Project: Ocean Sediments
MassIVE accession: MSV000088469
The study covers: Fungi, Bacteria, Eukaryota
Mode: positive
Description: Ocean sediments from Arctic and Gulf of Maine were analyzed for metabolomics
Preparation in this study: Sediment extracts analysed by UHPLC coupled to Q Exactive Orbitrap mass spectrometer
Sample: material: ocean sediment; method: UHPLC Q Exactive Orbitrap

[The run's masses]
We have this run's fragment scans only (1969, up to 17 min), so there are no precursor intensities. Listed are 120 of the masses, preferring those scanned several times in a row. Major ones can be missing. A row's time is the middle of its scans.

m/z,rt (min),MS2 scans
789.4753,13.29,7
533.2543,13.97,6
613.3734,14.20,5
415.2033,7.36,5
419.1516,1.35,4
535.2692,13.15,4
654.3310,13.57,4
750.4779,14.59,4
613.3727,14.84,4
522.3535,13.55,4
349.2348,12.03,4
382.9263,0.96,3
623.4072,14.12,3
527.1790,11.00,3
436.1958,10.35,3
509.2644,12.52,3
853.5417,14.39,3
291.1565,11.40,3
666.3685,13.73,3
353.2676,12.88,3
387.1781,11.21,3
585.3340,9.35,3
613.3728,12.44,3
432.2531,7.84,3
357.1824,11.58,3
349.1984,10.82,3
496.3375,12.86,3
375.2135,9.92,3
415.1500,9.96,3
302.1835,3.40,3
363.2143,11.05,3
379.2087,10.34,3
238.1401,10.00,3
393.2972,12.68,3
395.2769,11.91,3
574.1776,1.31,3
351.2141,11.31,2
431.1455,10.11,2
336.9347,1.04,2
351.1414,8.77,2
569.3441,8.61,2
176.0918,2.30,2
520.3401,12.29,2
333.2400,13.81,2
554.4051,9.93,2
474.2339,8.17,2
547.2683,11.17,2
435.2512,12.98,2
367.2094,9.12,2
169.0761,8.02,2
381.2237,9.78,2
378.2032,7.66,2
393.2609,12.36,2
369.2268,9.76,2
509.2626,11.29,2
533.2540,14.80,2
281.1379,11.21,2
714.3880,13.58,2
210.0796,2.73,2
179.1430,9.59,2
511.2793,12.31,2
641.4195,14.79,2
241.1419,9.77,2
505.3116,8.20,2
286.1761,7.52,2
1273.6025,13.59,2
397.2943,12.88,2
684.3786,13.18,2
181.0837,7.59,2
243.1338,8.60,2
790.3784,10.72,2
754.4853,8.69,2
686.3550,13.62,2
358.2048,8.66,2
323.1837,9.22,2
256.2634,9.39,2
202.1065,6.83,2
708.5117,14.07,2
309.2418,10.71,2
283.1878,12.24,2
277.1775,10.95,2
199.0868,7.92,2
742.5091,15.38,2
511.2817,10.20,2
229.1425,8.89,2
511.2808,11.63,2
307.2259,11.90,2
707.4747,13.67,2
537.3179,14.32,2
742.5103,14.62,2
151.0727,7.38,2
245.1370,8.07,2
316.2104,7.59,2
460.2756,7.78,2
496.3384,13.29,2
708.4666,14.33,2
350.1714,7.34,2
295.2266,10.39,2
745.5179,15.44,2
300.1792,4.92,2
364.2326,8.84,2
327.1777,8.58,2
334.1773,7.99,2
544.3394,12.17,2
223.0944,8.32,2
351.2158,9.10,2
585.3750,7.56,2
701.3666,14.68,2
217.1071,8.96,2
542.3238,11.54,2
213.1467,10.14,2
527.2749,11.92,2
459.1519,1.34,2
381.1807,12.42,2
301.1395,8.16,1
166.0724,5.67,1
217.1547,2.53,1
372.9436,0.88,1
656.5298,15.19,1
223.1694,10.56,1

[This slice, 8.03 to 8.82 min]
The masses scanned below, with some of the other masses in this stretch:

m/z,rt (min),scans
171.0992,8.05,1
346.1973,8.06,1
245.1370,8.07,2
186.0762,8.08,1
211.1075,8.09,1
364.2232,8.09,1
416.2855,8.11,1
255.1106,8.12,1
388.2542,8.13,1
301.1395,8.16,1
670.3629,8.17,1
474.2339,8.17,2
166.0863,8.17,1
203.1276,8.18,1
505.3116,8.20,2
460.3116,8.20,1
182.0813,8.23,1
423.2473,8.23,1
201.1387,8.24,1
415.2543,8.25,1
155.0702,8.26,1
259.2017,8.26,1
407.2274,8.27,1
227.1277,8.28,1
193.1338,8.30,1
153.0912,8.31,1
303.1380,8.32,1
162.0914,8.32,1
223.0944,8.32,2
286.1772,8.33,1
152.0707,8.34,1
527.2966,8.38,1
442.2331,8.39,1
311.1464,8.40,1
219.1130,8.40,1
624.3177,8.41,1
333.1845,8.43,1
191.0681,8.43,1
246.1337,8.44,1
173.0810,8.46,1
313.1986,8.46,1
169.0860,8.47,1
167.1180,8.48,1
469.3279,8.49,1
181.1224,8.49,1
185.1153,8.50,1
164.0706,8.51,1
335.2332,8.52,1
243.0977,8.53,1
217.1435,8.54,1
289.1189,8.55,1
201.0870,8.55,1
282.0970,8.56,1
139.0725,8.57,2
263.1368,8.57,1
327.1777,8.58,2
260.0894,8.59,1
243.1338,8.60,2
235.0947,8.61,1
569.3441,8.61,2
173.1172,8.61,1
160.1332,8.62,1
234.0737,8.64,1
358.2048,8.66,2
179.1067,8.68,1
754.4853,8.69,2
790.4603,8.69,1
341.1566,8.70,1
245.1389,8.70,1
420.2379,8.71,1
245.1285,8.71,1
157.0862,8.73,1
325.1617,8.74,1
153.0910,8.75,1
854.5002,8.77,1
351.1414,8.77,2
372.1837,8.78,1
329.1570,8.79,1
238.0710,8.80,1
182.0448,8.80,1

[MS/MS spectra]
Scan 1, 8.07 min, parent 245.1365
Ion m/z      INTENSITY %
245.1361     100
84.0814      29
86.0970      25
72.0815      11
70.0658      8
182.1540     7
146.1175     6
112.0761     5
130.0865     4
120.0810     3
By mass alone: 120.0810 C8H10N+, 112.0761 C6H10NO+, 86.0970 C5H12N+, 84.0814 C5H10N+.

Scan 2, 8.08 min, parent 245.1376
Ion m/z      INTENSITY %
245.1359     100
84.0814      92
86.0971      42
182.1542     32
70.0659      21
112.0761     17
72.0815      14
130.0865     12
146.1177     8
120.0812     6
By mass alone: 120.0812 C8H10N+, 112.0761 C6H10NO+, 86.0971 C5H12N+, 84.0814 C5H10N+.

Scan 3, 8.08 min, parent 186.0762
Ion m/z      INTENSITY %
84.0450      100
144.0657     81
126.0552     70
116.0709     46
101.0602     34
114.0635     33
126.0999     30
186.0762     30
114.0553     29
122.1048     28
The ion is C8H12NO4+. Estimated probability 1.00. Class: Carboxylic acids and derivatives.
Peaks: 186.0762 C8H12NO4+ precursor | 144.0657 C6H10NO3+ (loss of C2H2O) | 126.0552 C6H8NO2+ (loss of C2H4O2) | 116.0709 C5H10NO2+ (loss of C3H2O2) | 114.0553 C5H8NO2+ (loss of C3H4O2) | 101.0602 C5H9O2+ (loss of C3H3NO2) | 84.0450 C4H6NO+
Candidates, with the chance of each: N2-Acetyl-aminoadipate, CC(=O)NC(CCCC(=O)O)C(=O)O as [M+H-H2O]+ 6% | methyl 1-acetyl-5-oxopyrrolidine-2-carboxylate, COC(=O)C1CCC(=O)N1C(C)=O as [M+H]+ 4% | something else 90%

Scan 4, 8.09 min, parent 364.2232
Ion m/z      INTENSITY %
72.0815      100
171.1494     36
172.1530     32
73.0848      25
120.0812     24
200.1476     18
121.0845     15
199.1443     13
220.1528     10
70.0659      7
Tentatively Val-Val-Phe, CC(C)C(N)C(=O)NC(C(=O)NC(Cc1ccccc1)C(=O)O)C(C)C or a related isomer (C19H29N3O4, [M+H]+). Estimated probability 0.52.
Peaks: 199.1443 C10H19N2O2+ | 171.1494 C9H19N2O+ | 120.0812 C8H10N+ | 72.0815 C4H10N+ | 70.0659 C4H8N+
Candidates for C19H29N3O4 [M+H]+, with the chance of each: Val-Val-Phe, CC(C)C(N)C(=O)NC(C(=O)NC(Cc1ccccc1)C(=O)O)C(C)C 18% | something else 82%

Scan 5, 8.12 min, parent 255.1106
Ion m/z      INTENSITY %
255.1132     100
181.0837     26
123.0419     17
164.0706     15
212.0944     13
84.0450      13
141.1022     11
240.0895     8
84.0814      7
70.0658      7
By mass alone: 141.1022 C7H13N2O+, 84.0814 C5H10N+, 84.0450 C4H6NO+.

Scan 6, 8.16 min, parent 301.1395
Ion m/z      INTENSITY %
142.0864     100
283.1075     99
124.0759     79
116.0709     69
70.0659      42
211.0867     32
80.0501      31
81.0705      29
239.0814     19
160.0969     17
C13H21N2O6+; most likely C13H20N2O6 as [M+H]+. No structure assigned. Estimated probability 0.89.
Peaks: 211.0867 C13H11N2O+ | 160.0969 C7H14NO3+ | 142.0864 C7H12NO2+ | 124.0759 C7H10NO+ | 116.0709 C5H10NO2+ | 81.0705 C6H9+ | 80.0501 C5H6N+ | 70.0659 C4H8N+

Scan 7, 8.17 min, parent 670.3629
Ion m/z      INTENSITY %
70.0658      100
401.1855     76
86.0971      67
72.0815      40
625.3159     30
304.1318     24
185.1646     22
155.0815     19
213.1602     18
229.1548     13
By mass alone: 155.0815 C7H11N2O2+, 86.0971 C5H12N+.

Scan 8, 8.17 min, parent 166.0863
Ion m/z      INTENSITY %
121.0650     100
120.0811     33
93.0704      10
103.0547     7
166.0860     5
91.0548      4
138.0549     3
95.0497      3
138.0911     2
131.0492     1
The ion is C9H12NO2+. Estimated probability 1.00.
Peaks: 166.0860 C9H12NO2+ precursor | 121.0650 C8H9O+ (loss of CH3NO) | 120.0811 C8H10N+ (loss of CH2O2) | 103.0547 C8H7+ (loss of CH5NO2) | 93.0704 C7H9+ (loss of C2H3NO2) | 91.0548 C7H7+ (loss of C2H5NO2)

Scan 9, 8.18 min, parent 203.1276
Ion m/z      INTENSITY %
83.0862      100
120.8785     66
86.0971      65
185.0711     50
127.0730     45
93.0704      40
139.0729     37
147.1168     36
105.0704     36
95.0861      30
By mass alone: 95.0861 C7H11+, 86.0971 C5H12N+, 83.0862 C6H11+.

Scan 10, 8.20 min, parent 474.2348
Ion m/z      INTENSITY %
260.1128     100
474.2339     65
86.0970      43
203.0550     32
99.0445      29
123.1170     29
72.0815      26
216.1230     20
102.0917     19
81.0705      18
By mass alone: 123.1170 C9H15+, 102.0917 C5H12NO+, 99.0445 C5H7O2+, 86.0970 C5H12N+, 81.0705 C6H9+.

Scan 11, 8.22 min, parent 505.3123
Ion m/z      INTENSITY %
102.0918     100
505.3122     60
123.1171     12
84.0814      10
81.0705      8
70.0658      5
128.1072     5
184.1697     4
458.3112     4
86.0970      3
Ranked ion formulas (unconfirmed): C24H45N2O9+ 0.51. Assuming C24H45N2O9+: fragment formulas: 128.1072 C7H14NO+, 123.1171 C9H15+, 102.0918 C5H12NO+, 84.0814 C5H10N+, 81.0705 C6H9+, 70.0658 C4H8N+.

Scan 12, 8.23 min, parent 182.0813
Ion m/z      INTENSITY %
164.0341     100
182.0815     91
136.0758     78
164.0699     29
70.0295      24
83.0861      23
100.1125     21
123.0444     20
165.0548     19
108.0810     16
C9H12NO3+; most likely C9H11NO3 as [M+H]+. No structure assigned. Estimated probability 0.85.
Peaks: 182.0815 C9H12NO3+ precursor | 165.0548 C9H9O3+ (loss of NH3) | 136.0758 C8H10NO+ (loss of CH2O2) | 123.0444 C7H7O2+ (loss of C2H5NO) | 108.0810 C7H10N+ (loss of C2H2O3) | 83.0861 C6H11+ (loss of C3HNO3) | 70.0295 C3H4NO+
Candidates for C9H11NO3 [M+H]+, with the chance of each: Tyrosine, NC(Cc1ccc(O)cc1)C(=O)O 17% | something else 83%

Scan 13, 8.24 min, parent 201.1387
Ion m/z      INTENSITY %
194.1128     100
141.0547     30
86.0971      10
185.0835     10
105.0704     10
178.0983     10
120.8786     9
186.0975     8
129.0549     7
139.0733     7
Ion formula probably C13H17N2+. The call may need more than this one scan. Much of the strong signal is not assigned to this ion.

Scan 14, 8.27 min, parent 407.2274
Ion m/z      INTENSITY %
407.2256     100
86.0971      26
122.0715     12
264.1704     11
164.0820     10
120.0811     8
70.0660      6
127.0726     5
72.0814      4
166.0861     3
By mass alone: 122.0715 C6H8N3+, 120.0811 C8H10N+, 86.0971 C5H12N+, 72.0814 C4H10N+.

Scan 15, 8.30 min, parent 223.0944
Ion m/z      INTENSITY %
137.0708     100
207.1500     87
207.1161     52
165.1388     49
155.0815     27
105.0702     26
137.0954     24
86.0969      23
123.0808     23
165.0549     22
Precursor loses C3H2O3 to 137.0954. By mass alone: 155.0815 C7H11N2O2+, 123.0808 C8H11O+, 86.0969 C5H12N+.

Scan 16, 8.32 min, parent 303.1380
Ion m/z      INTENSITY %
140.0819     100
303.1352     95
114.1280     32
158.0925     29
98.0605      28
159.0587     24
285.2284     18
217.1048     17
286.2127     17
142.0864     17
By mass alone: 142.0864 C7H12NO2+, 114.1280 C7H16N+, 98.0605 C5H8NO+.

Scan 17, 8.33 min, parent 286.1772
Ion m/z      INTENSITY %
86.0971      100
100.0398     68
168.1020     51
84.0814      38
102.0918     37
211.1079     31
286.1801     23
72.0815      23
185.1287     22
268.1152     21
Ion formula probably C18H24NO2+. Estimated probability 0.63.
Peaks: 286.1801 C18H24NO2+ precursor | 168.1020 C9H14NO2+ | 102.0918 C5H12NO+ | 100.0398 C4H6NO2+ | 86.0971 C5H12N+ | 84.0814 C5H10N+ | 72.0815 C4H10N+

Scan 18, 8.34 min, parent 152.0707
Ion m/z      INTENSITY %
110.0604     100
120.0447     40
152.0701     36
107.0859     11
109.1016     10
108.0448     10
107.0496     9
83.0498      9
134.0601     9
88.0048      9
The ion is C8H10NO2+. Estimated probability 1.00.
Peaks: 152.0701 C8H10NO2+ precursor | 134.0601 C8H8NO+ (loss of H2O) | 120.0447 C7H6NO+ (loss of CH4O) | 110.0604 C6H8NO+ (loss of C2H2O) | 108.0448 C6H6NO+ (loss of C2H4O) | 107.0496 C7H7O+ (loss of CH3NO) | 83.0498 C5H7O+ (loss of C3H3NO)

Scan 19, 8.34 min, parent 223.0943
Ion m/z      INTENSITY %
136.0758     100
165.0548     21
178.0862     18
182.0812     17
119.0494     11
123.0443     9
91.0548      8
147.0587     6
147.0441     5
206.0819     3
Ion formula probably C10H16NaO4+. This ion alone may not settle the call. Much of the strong signal is not assigned to this ion.

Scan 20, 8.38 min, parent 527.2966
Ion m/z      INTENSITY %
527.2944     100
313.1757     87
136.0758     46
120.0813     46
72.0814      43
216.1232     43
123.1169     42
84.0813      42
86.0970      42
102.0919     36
Ranked ion formulas (unconfirmed): C26H43N2O9+ 0.38. By mass alone: 136.0758 C8H10NO+, 123.1169 C9H15+, 120.0813 C8H10N+, 102.0919 C5H12NO+, 86.0970 C5H12N+, 84.0813 C5H10N+, 72.0814 C4H10N+.

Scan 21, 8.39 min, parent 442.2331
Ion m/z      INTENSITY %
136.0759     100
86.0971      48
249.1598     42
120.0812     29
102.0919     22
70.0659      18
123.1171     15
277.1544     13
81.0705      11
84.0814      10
C24H32N3O5+; most likely C24H31N3O5 as [M+H]+. No structure assigned. Estimated probability 0.95.
Peaks: 277.1544 C15H21N2O3+ | 249.1598 C14H21N2O2+ | 136.0759 C8H10NO+ | 123.1171 C9H15+ | 120.0812 C8H10N+ | 102.0919 C5H12NO+ | 86.0971 C5H12N+ | 84.0814 C5H10N+ | 81.0705 C6H9+ | 70.0659 C4H8N+
Candidates for C24H31N3O5 [M+H]+, with the chance of each: Tyr-Leu-Phe, CC(C)CC(NC(=O)C(N)Cc1ccc(O)cc1)C(=O)NC(Cc1ccccc1)C(=O)O 11% | something else 89%

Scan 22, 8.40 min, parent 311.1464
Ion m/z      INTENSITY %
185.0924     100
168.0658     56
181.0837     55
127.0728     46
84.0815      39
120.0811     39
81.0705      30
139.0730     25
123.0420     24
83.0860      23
By mass alone: 120.0811 C8H10N+, 84.0815 C5H10N+, 83.0860 C6H11+, 81.0705 C6H9+.

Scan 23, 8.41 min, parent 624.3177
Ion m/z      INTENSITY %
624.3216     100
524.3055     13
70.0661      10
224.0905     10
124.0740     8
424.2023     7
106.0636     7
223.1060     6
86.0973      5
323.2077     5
Not annotated.

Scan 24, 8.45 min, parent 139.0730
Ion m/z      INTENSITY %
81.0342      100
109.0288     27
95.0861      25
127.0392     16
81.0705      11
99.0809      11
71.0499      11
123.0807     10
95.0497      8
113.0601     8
By mass alone: 99.0809 C6H11O+, 95.0497 C6H7O+, 81.0342 C5H5O+.

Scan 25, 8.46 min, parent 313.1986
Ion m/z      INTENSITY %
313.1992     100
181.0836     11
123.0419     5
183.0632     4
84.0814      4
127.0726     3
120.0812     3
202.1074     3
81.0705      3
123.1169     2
By mass alone: 123.1169 C9H15+, 120.0812 C8H10N+, 84.0814 C5H10N+, 81.0705 C6H9+.

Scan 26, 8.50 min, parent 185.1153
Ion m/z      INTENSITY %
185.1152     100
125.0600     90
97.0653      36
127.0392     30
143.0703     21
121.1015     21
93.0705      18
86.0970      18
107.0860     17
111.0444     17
By mass alone: 143.0703 C7H11O3+, 125.0600 C7H9O2+, 111.0444 C6H7O2+.

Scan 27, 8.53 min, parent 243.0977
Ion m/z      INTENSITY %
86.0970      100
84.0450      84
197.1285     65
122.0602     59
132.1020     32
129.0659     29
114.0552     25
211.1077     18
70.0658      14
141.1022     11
Ion formula probably C10H15N2O5+. Estimated probability 0.63.
Peaks: 141.1022 C7H13N2O+ | 129.0659 C5H9N2O2+ | 122.0602 C7H8NO+ | 114.0552 C5H8NO2+ | 86.0970 C5H12N+ | 84.0450 C4H6NO+ | 70.0658 C4H8N+

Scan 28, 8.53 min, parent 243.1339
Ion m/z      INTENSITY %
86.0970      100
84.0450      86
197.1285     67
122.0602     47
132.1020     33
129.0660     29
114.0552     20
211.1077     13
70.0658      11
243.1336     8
C11H19N2O4+; most likely C11H18N2O4 as [M+H]+. No structure assigned. Estimated probability 0.80. Class: Carboxylic acids and derivatives.
Peaks: 243.1336 C11H19N2O4+ precursor | 211.1077 C10H15N2O3+ (loss of CH4O) | 197.1285 C10H17N2O2+ (loss of CH2O2) | 132.1020 C6H14NO2+ | 129.0660 C5H9N2O2+ | 122.0602 C7H8NO+ | 114.0552 C5H8NO2+ | 86.0970 C5H12N+ | 84.0450 C4H6NO+ | 70.0658 C4H8N+
Candidates for C11H18N2O4 [M+H]+, with the chance of each: 3-(5-butan-2-yl-3,6-dioxopiperazin-2-yl)propanoic acid, CCC(C)C1NC(=O)C(CCC(=O)O)NC1=O 4% | PyroglutamylIsoleucine, CCC(C)C(NC(=O)C1CCC(=O)N1)C(=O)O 4% | Pyroglutamylleucine, CC(C)CC(NC(=O)C1CCC(=O)N1)C(=O)O 4% | something else 88%

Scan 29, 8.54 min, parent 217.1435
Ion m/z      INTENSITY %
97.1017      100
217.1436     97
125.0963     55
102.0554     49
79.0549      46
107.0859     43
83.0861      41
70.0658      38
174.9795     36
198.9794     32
By mass alone: 125.0963 C8H13O+, 97.1017 C7H13+, 83.0861 C6H11+.

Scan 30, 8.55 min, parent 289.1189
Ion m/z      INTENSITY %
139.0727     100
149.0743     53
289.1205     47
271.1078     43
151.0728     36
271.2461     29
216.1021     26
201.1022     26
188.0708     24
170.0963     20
Ion formula probably C15H17N2O4+. This scan alone may not settle the call.

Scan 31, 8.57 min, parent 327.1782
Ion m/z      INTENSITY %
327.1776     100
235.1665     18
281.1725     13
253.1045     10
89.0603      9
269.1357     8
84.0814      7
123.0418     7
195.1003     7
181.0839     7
Precursor loses CH2O2 to 281.1725. By mass alone: 89.0603 C4H9O2+, 84.0814 C5H10N+.

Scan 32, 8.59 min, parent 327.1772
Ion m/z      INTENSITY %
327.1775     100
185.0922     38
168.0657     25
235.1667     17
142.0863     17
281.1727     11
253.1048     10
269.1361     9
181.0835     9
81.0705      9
Precursor loses CH2O2 to 281.1727. By mass alone: 142.0863 C7H12NO2+, 81.0705 C6H9+.

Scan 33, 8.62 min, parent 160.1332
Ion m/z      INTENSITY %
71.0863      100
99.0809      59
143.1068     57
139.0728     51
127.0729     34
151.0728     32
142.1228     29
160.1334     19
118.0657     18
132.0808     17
The ion is C8H18NO2+. Estimated probability 1.00.
Peaks: 160.1334 C8H18NO2+ precursor | 143.1068 C8H15O2+ (loss of NH3) | 142.1228 C8H16NO+ (loss of H2O) | 99.0809 C6H11O+ (loss of C2H7NO) | 71.0863 C5H11+ (loss of C3H7NO2)

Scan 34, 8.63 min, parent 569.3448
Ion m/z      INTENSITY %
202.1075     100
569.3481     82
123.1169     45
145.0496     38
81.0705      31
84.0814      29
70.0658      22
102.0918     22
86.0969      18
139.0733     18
By mass alone: 145.0496 C6H9O4+, 123.1169 C9H15+, 102.0918 C5H12NO+, 86.0969 C5H12N+, 84.0814 C5H10N+, 81.0705 C6H9+, 70.0658 C4H8N+.

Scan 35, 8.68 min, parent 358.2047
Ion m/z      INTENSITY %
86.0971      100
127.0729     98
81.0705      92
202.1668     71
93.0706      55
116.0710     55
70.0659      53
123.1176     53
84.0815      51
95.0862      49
By mass alone: 116.0710 C5H10NO2+, 95.0862 C7H11+, 93.0706 C7H9+, 86.0971 C5H12N+, 81.0705 C6H9+.

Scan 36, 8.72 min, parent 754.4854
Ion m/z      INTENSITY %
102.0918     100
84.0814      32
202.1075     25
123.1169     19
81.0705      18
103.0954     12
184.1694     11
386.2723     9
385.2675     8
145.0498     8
By mass alone: 145.0498 C6H9O4+, 123.1169 C9H15+, 102.0918 C5H12NO+, 84.0814 C5H10N+, 81.0705 C6H9+.

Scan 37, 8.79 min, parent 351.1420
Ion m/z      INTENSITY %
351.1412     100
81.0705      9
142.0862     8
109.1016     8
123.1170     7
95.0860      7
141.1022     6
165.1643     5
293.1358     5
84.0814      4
By mass alone: 165.1643 C12H21+, 142.0862 C7H12NO2+, 141.1022 C7H13N2O+, 123.1170 C9H15+, 109.1016 C8H13+, 95.0860 C7H11+, 84.0814 C5H10N+, 81.0705 C6H9+.

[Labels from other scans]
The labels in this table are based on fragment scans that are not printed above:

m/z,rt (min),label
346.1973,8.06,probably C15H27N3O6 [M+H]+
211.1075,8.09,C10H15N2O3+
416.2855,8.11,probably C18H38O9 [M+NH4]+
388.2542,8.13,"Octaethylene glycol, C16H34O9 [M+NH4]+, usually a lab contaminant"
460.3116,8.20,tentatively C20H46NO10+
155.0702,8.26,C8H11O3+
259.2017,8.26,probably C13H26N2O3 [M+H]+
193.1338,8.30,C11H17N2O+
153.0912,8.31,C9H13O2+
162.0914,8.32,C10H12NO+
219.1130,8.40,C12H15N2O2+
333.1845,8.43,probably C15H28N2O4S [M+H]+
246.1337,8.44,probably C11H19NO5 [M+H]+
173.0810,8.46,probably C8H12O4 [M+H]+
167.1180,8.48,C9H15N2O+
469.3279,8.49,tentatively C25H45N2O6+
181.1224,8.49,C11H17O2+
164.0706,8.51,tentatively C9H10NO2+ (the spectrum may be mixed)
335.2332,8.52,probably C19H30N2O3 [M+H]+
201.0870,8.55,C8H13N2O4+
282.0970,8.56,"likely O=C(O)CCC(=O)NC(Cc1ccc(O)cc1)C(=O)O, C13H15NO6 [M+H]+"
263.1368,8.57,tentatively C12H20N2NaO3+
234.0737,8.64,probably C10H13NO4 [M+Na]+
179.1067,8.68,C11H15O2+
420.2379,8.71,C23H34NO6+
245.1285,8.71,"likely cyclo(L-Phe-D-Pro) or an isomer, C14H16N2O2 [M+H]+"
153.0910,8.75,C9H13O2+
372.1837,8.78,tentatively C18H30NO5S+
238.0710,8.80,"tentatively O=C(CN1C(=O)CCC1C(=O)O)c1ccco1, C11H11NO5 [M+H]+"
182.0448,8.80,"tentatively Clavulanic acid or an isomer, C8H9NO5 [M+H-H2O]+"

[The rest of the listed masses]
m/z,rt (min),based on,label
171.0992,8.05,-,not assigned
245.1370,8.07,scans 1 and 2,not assigned
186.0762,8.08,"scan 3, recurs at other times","C8H12NO4+ (perhaps background, or a peak's tail)"
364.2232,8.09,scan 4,"tentatively Val-Val-Phe or an isomer, C19H29N3O4 [M+H]+"
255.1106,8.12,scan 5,not assigned
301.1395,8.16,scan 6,probably C13H20N2O6 [M+H]+
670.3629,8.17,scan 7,not assigned
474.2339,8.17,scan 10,not assigned
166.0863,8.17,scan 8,C9H12NO2+
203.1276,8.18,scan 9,not assigned
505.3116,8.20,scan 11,not assigned
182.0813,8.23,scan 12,probably C9H11NO3 [M+H]+
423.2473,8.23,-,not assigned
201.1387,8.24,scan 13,tentatively C13H17N2+ (the spectrum may be mixed)
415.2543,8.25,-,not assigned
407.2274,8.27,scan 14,not assigned
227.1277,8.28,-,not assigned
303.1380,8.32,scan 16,not assigned
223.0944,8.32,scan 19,tentatively C10H16NaO4+ (the spectrum may be mixed)
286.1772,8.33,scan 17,tentatively C18H24NO2+
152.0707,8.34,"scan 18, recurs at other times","C8H10NO2+ (perhaps background, or a peak's tail)"
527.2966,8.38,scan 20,not assigned
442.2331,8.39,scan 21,probably C24H31N3O5 [M+H]+
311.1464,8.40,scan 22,not assigned
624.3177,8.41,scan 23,not assigned
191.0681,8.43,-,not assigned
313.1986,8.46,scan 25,not assigned
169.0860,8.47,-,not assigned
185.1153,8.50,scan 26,not assigned
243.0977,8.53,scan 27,tentatively C10H15N2O5+
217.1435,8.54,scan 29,not assigned
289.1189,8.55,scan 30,tentatively C15H17N2O4+
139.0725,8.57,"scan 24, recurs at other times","not assigned (perhaps background, or a peak's tail)"
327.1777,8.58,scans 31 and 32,not assigned
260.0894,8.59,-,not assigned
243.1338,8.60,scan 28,probably C11H18N2O4 [M+H]+
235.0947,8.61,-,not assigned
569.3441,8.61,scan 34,not assigned
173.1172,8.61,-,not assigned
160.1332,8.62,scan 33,C8H18NO2+
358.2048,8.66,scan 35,not assigned
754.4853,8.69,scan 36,not assigned
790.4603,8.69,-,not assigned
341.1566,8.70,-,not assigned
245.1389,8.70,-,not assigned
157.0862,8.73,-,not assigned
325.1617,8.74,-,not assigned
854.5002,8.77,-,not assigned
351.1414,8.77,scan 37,not assigned
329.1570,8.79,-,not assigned